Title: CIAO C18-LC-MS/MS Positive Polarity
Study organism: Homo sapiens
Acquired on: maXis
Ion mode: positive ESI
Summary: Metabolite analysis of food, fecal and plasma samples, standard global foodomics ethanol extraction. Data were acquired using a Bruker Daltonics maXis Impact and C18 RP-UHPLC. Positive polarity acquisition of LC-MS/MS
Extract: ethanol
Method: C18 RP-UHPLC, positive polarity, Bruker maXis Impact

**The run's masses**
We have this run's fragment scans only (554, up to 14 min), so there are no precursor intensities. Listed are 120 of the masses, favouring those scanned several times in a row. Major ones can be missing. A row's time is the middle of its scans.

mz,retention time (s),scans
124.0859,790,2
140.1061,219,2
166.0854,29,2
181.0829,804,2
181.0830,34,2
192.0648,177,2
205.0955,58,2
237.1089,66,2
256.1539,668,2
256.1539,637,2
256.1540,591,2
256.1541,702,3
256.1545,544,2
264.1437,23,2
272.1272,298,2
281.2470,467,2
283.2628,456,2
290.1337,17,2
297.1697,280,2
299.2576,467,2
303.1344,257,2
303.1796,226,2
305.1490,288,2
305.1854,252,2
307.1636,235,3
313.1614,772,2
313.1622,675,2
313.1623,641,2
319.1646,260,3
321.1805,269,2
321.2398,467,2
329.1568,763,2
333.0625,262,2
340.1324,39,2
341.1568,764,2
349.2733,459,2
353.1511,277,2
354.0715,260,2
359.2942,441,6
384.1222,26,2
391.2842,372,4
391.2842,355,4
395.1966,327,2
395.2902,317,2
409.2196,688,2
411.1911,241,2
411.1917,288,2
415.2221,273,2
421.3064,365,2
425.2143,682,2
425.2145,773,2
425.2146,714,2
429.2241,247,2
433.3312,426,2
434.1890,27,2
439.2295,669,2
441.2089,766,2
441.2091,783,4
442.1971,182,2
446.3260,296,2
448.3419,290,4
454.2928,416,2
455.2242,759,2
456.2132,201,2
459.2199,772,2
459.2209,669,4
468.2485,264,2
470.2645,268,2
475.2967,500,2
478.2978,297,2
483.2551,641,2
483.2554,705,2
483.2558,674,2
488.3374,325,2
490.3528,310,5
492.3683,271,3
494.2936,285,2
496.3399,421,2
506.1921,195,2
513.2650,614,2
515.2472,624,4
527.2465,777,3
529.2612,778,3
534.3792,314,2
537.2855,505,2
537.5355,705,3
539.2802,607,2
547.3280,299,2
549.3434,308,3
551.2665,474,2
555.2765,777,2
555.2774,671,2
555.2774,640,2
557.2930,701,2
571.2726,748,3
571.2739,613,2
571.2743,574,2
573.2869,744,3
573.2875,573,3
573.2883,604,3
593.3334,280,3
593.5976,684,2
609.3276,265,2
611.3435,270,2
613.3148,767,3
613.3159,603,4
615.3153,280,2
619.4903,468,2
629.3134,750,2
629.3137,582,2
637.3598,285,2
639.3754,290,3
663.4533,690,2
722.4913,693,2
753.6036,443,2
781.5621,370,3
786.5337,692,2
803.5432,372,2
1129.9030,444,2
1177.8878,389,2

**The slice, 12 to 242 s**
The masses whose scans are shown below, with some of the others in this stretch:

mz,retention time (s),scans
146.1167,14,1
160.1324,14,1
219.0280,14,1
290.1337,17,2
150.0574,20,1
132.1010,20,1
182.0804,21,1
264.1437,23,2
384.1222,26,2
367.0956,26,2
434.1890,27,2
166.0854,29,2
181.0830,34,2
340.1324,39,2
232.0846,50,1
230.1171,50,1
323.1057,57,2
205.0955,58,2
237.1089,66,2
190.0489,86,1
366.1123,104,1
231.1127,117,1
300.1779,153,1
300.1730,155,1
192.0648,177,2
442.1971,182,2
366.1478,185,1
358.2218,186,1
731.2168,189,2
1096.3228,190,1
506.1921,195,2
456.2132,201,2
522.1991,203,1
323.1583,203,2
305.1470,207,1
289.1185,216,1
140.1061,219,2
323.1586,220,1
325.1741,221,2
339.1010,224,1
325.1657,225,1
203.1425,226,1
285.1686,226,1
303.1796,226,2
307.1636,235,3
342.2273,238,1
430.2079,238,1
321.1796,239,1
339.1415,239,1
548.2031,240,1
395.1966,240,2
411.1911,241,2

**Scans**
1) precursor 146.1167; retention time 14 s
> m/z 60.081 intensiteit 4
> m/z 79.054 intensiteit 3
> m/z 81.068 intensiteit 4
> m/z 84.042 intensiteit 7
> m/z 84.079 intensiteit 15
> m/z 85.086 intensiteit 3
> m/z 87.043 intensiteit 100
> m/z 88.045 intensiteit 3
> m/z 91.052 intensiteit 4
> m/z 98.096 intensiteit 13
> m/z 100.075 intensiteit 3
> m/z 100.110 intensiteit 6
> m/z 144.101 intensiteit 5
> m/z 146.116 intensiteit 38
Tentatively Acetylcholine, CC(=O)OCC[N+](C)(C)C (C7H16NO2, [M]+).
Chance of each structure for C7H16NO2 [M]+: Acetylcholine, CC(=O)OCC[N+](C)(C)C (55%); Deoxycarnitine, C[N+](C)(C)CCCC(=O)O (9%); something else (36%)
Peak formulas, by exact mass: 60.081: C3H10N+ (loss of C4H6O2); 84.079: C5H10N+ (loss of C2H6O2); 87.043: C4H7O2+ (loss of C3H9N); 98.096: C6H12N+ (loss of CH4O2); 146.116: C7H16NO2+ (precursor)

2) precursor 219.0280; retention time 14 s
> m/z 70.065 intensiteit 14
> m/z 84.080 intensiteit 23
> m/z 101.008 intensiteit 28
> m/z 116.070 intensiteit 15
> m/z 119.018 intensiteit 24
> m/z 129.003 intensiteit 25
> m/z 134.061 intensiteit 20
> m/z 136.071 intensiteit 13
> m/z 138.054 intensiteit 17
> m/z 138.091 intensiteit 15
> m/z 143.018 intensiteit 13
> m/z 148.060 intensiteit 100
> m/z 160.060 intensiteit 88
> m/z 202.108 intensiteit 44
By mass alone: 70.065 C4H8N+.

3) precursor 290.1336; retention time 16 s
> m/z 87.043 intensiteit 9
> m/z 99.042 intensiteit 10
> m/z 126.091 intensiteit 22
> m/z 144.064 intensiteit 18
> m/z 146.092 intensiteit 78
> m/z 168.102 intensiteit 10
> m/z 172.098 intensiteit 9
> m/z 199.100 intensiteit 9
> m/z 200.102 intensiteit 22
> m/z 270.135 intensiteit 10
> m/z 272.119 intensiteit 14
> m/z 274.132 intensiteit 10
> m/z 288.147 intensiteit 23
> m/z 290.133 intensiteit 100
By mass alone: 144.064 C6H10NO3+, 126.091 C7H12NO+, 87.043 C4H7O2+.

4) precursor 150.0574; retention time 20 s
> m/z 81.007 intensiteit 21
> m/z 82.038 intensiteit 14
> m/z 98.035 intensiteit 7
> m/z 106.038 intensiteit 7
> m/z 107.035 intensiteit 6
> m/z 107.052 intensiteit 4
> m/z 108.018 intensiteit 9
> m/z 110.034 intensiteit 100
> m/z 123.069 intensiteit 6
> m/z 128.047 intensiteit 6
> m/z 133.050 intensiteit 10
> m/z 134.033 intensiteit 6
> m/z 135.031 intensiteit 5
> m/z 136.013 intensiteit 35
Best ion formula, uncertain: C5H12NO2S+. Some main peaks are unassigned, so the spectrum may be mixed.

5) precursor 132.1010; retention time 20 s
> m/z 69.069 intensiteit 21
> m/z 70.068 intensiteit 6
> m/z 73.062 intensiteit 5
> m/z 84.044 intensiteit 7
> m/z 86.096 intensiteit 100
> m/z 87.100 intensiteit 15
Mass differences fit CH2O2 to 86.096. By mass alone: 86.096 C5H12N+, 69.069 C5H9+.

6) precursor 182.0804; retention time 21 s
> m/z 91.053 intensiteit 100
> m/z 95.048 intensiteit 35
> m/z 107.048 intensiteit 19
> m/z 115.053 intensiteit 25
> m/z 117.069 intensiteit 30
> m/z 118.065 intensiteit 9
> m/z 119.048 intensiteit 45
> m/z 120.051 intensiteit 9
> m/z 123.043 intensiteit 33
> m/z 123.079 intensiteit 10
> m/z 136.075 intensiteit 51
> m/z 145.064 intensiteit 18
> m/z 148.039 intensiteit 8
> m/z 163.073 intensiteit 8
Likely Tyrosine, NC(Cc1ccc(O)cc1)C(=O)O (C9H11NO3, [M+H]+). Likely class: Carboxylic acids and derivatives.
Chance of each structure for C9H11NO3 [M+H]+: Tyrosine, NC(Cc1ccc(O)cc1)C(=O)O (86%); something else (14%)
Peak formulas, by exact mass: 91.053: C7H7+ benzyl/tropylium; 95.048: C6H7O+ from *c1ccc(O)cc1; 107.048: C7H7O+ hydroxybenzyl; 118.065: C8H8N+ (loss of CH2O2 + H2O); 119.048: C8H7O+ (loss of CH5NO2); 136.075: C8H10NO+ tyrosine immonium; 148.039: C8H6NO2+

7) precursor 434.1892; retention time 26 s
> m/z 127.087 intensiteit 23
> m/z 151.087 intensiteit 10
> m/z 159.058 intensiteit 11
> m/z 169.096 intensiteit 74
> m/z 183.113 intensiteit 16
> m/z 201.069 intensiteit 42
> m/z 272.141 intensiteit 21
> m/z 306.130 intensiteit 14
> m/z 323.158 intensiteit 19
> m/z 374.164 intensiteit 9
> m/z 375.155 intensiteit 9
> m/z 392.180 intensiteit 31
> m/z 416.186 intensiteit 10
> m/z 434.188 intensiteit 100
Likely formula C17H31N5O4S2 ([M+H]+, ion C17H32N5O4S2+). A better scan would help confirm this.
Peak formulas, by exact mass: 159.058: C6H11N2OS+; 169.096: C8H13N2O2+; 272.141: C12H22N3O2S+; 434.188: C17H32N5O4S2+ (precursor)

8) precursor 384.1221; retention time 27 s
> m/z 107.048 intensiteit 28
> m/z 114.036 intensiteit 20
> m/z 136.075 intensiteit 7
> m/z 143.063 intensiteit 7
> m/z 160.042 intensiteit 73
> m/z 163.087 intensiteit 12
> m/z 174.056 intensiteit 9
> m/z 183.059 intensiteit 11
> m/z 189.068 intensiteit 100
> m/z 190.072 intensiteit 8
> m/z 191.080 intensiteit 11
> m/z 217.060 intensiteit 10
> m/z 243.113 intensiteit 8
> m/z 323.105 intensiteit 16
[M+H]+ of C16H21N3O6S; a weak lead is amoxicilloic acid, CC1(C)SC(C(NC(=O)C(N)c2ccc(O)cc2)C(=O)O)NC1C(=O)O or something close to it.
Peak formulas, by exact mass: 107.048: C7H7O+; 114.036: C5H8NS+; 136.075: C8H10NO+; 143.063: C6H11N2S+; 160.042: C6H10NO2S+; 163.087: C9H11N2O+; 191.080: C10H11N2O2+; 217.060: C11H9N2O3+; 323.105: C15H19N2O4S+ (loss of CH3NO2)

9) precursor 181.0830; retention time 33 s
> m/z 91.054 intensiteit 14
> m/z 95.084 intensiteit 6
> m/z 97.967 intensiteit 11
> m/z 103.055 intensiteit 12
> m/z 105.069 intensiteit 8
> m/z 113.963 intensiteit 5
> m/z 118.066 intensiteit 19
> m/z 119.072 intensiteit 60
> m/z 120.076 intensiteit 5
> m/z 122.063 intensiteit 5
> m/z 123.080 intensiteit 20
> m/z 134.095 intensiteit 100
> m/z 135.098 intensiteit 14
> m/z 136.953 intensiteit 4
Best ion formula, uncertain: C8H14NaO3+. This spectrum alone may not be enough to confirm it. Some main peaks are unassigned, so the spectrum may be mixed.

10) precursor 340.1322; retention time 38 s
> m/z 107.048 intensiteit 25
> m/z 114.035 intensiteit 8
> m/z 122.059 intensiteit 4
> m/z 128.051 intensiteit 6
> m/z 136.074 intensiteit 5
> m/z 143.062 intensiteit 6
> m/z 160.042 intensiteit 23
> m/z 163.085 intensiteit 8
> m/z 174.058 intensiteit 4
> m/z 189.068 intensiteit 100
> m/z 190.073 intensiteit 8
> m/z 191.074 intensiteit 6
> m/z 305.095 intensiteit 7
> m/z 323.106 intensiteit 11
Tentatively CC1(C)SC(CNC(=O)C(N)c2ccc(O)cc2)NC1C(=O)O (C15H21N3O4S, [M+H]+). Likely class: Carboxylic acids and derivatives.
Chance of each structure for C15H21N3O4S [M+H]+: CC1(C)SC(CNC(=O)C(N)c2ccc(O)cc2)NC1C(=O)O (62%); something else (38%)
Peak formulas, by exact mass: 107.048: C7H7O+; 122.059: C7H8NO+; 128.051: C6H10NS+; 136.074: C8H10NO+; 143.062: C6H11N2S+; 160.042: C6H10NO2S+; 163.085: C9H11N2O+; 174.058: C7H12NO2S+; 189.068: C7H13N2O2S+

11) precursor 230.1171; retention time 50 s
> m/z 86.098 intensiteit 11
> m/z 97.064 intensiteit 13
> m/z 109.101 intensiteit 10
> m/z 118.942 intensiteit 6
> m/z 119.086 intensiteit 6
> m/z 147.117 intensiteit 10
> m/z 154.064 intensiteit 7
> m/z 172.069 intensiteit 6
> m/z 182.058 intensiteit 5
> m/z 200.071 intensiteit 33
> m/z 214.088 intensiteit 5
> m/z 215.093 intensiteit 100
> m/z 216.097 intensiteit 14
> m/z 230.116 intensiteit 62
Best ion formula, uncertain: C14H16NO2+. This spectrum alone may not be enough to confirm it.
Peak formulas, by exact mass: 97.064: C6H9O+; 109.101: C8H13+; 119.086: C9H11+; 147.117: C11H15+ (loss of C3HNO2); 154.064: C11H8N+ (loss of C3H8O2); 215.093: C13H13NO2+•; 230.116: C14H16NO2+ (precursor)

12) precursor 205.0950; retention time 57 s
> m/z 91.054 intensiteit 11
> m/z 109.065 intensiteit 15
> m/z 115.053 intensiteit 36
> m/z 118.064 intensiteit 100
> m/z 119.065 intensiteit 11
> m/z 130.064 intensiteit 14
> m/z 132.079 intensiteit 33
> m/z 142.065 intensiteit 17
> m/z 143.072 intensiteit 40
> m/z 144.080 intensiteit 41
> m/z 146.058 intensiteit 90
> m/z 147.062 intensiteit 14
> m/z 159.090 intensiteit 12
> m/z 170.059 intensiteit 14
By mass alone: 144.080 C10H10N+, 130.064 C9H8N+, 118.064 C8H8N+, 115.053 C9H7+, 109.065 C7H9O+.

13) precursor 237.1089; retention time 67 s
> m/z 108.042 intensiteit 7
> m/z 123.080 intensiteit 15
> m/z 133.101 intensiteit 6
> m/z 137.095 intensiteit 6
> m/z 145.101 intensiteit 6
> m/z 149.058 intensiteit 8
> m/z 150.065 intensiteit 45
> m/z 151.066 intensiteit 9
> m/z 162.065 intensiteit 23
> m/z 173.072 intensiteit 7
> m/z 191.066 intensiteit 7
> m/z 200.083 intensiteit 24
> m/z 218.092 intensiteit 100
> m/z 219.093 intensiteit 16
By mass alone: 162.065 C8H8N3O+, 137.095 C9H13O+.

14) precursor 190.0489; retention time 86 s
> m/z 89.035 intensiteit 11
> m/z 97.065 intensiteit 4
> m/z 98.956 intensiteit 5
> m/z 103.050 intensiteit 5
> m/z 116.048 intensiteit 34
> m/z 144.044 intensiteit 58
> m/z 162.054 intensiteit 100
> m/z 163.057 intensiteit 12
Likely Kynurenic acid, O=C(O)c1cc(=O)c2ccccc2[nH]1 (C10H7NO3, [M+H]+). Likely class: Quinolines and derivatives.
Chance of each structure for C10H7NO3 [M+H]+: Kynurenic acid, O=C(O)c1cc(=O)c2ccccc2[nH]1 (78%); 8-hydroxy-2-quinolinecarboxylic acid, O=C(O)c1ccc2cccc(O)c2n1 (5%); something else (17%)
Peak formulas, by exact mass: 116.048: C8H6N+ (loss of C2H2O3); 144.044: C9H6NO+ (loss of CH2O2); 162.054: C9H8NO2+ (loss of CO)

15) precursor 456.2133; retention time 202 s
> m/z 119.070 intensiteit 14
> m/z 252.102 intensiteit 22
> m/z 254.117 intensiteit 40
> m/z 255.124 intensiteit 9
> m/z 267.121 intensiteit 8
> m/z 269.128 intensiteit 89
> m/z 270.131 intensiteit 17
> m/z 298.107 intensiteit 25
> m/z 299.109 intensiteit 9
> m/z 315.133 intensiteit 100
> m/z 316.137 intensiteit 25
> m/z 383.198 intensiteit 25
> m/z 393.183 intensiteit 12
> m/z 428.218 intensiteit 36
Best ion formula, uncertain: C24H30N3O6+. A better scan would help confirm this.

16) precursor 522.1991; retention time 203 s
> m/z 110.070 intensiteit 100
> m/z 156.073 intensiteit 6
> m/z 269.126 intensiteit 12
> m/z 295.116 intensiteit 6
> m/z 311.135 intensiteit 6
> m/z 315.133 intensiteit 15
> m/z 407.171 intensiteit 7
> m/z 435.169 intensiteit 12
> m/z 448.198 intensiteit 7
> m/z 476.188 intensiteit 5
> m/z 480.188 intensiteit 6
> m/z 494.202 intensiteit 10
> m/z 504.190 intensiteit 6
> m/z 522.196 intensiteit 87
Formula candidates: C29H29N3NaO5+ 0.16.

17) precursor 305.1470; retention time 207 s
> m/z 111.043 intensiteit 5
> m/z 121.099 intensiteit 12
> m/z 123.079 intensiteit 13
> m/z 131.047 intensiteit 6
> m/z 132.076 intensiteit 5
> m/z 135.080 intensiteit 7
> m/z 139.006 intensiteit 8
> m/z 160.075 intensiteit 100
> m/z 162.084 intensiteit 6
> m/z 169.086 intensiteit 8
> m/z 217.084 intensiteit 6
By mass alone: 135.080 C9H11O+, 111.043 C6H7O2+.

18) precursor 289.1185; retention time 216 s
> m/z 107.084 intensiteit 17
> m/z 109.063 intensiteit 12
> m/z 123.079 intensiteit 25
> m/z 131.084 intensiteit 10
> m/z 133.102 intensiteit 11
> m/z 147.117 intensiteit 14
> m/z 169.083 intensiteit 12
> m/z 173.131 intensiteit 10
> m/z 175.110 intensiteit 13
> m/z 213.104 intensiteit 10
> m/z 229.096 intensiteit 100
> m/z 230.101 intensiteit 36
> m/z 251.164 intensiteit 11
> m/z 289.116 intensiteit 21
Likely formula C15H16N2O4 ([M+H]+, ion C15H17N2O4+). A better scan would help confirm this.
Peak formulas, by exact mass: 109.063: C7H9O+; 173.131: C13H17+; 175.110: C12H15O+; 229.096: C13H13N2O2+ (loss of C2H4O2); 289.116: C15H17N2O4+ (precursor)

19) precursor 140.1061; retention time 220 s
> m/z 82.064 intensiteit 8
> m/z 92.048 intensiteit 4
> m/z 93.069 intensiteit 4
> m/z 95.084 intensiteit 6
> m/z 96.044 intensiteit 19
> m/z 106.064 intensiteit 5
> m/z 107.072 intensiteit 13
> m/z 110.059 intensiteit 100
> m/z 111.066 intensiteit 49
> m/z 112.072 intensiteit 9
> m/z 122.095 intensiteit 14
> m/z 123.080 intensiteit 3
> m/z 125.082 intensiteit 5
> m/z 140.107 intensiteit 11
Mass differences fit H2O to 122.095. By mass alone: 122.095 C8H12N+, 110.059 C6H8NO+, 96.044 C5H6NO+.

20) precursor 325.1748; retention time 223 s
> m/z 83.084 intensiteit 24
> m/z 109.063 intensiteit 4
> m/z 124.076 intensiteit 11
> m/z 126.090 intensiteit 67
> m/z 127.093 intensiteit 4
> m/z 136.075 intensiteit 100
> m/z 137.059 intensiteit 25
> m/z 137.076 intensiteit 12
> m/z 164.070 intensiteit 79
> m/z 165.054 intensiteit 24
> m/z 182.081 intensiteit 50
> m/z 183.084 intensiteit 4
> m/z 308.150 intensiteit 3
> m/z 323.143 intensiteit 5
Best ion formula, uncertain: C16H25N2O5+. This spectrum alone may not be enough to confirm it.
Peak formulas, by exact mass: 83.084: C6H11+; 124.076: C7H10NO+; 126.090: C7H12NO+; 136.075: C8H10NO+; 164.070: C9H10NO2+; 165.054: C9H9O3+; 182.081: C9H12NO3+

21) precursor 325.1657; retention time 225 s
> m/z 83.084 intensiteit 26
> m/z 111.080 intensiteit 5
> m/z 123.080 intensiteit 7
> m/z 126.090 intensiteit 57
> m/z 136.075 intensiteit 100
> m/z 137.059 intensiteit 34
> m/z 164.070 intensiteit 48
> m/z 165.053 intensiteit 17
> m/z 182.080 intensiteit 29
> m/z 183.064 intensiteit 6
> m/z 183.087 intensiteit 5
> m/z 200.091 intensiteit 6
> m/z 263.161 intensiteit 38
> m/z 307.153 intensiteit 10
Formula candidates: C18H21N4O2+ 0.82. The first would be C18H20N4O2 as [M+H]+. Under C18H21N4O2+: assigned product ions: 307.153 C18H19N4O+, 183.087 C7H11N4O2+, 164.070 C9H10NO2+, 136.075 C8H10NO+, 126.090 C7H12NO+, 111.080 C7H11O+, 83.084 C6H11+.

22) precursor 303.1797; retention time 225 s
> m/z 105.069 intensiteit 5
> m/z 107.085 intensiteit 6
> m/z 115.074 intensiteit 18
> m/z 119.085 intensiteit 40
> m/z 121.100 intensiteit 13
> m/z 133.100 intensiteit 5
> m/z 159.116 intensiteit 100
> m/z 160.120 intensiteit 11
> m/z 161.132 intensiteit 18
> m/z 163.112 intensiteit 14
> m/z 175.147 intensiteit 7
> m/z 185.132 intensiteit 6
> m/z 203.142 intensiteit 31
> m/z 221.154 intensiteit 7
Likely formula C15H26O6 ([M+H]+, ion C15H27O6+).
Peak formulas, by exact mass: 105.069: C8H9+; 107.085: C8H11+; 115.074: C6H11O2+; 119.085: C9H11+; 121.100: C9H13+; 133.100: C10H13+; 159.116: C12H15+; 161.132: C12H17+; 175.147: C13H19+; 185.132: C14H17+; 203.142: C14H19O+

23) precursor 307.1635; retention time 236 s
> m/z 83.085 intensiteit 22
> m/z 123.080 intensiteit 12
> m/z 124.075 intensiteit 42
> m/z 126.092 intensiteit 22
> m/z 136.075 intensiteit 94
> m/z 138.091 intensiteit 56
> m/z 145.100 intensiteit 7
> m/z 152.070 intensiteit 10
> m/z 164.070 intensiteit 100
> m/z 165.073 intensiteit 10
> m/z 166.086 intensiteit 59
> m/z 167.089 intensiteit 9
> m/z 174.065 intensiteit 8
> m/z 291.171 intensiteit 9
By mass alone: 166.086 C9H12NO2+, 152.070 C8H10NO2+, 145.100 C11H13+, 138.091 C8H12NO+, 136.075 C8H10NO+, 124.075 C7H10NO+, 83.085 C6H11+.

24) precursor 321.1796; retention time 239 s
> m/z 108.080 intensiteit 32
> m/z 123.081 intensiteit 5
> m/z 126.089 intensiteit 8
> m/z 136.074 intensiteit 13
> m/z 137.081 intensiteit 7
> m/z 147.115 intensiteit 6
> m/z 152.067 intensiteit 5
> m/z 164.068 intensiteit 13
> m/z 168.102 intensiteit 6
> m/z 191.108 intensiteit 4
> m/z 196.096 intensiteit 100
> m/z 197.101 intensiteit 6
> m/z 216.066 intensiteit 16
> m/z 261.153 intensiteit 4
Best ion formula, uncertain: C17H25N2O4+. A better scan would help confirm this.
Peak formulas, by exact mass: 108.080: C7H10N+; 136.074: C8H10NO+; 147.115: C11H15+; 196.096: C10H14NO3+

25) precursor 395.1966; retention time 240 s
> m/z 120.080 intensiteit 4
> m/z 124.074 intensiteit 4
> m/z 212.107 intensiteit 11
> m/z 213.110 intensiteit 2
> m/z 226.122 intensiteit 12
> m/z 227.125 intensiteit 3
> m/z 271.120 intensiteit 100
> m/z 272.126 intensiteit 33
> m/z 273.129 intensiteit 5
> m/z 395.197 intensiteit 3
Best ion formula, uncertain: C23H27N2O4+.

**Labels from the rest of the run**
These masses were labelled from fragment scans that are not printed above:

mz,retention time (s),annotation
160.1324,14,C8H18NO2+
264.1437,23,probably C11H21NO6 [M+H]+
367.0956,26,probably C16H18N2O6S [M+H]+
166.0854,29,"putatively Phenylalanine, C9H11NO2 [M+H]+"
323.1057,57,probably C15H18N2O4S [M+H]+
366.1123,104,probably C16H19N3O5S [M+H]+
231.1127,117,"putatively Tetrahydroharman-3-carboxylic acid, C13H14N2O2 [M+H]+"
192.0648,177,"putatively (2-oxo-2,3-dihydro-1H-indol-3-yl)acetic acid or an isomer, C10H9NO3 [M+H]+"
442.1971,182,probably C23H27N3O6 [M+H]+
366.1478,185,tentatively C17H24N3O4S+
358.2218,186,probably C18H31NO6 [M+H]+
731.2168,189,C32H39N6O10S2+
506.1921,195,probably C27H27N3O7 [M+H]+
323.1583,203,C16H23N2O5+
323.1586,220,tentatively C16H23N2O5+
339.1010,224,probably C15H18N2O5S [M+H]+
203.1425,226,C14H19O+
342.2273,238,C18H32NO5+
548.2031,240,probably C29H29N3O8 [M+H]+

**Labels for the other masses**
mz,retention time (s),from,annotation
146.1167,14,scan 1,"tentatively Acetylcholine, C7H16NO2 [M]+"
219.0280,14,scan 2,unknown
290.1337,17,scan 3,unknown
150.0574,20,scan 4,tentatively C5H12NO2S+ (the spectrum may be mixed)
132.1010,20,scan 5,unknown
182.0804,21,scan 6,"likely Tyrosine, C9H11NO3 [M+H]+"
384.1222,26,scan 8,"tentatively amoxicilloic acid or an isomer, C16H21N3O6S [M+H]+"
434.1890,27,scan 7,probably C17H31N5O4S2 [M+H]+
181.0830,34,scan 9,tentatively C8H14NaO3+ (the spectrum may be mixed)
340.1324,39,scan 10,"tentatively CC1(C)SC(CNC(=O)C(N)c2ccc(O)cc2)NC1C(=O)O, C15H21N3O4S [M+H]+"
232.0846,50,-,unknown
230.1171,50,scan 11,tentatively C14H16NO2+
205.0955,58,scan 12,unknown
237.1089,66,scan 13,unknown
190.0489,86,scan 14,"likely Kynurenic acid, C10H7NO3 [M+H]+"
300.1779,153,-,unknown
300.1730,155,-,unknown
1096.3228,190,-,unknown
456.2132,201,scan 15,tentatively C24H30N3O6+
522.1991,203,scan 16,unknown
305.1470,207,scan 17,unknown
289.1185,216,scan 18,probably C15H16N2O4 [M+H]+
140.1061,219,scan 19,unknown
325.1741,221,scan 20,tentatively C16H25N2O5+
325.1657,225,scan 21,unknown
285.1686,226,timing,probably [M+H-H2O]+ of the molecule that gives 303.1796 (C15H26O6)
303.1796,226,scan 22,probably C15H26O6 [M+H]+
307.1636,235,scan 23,unknown
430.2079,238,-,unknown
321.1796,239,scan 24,tentatively C17H25N2O4+
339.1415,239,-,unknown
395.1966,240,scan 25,tentatively C23H27N2O4+
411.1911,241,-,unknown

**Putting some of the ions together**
- At 226 s, 2 masses probably come from one molecule, C15H26O6: 303.1796 [M+H]+ and 285.1686 [M+H-H2O]+.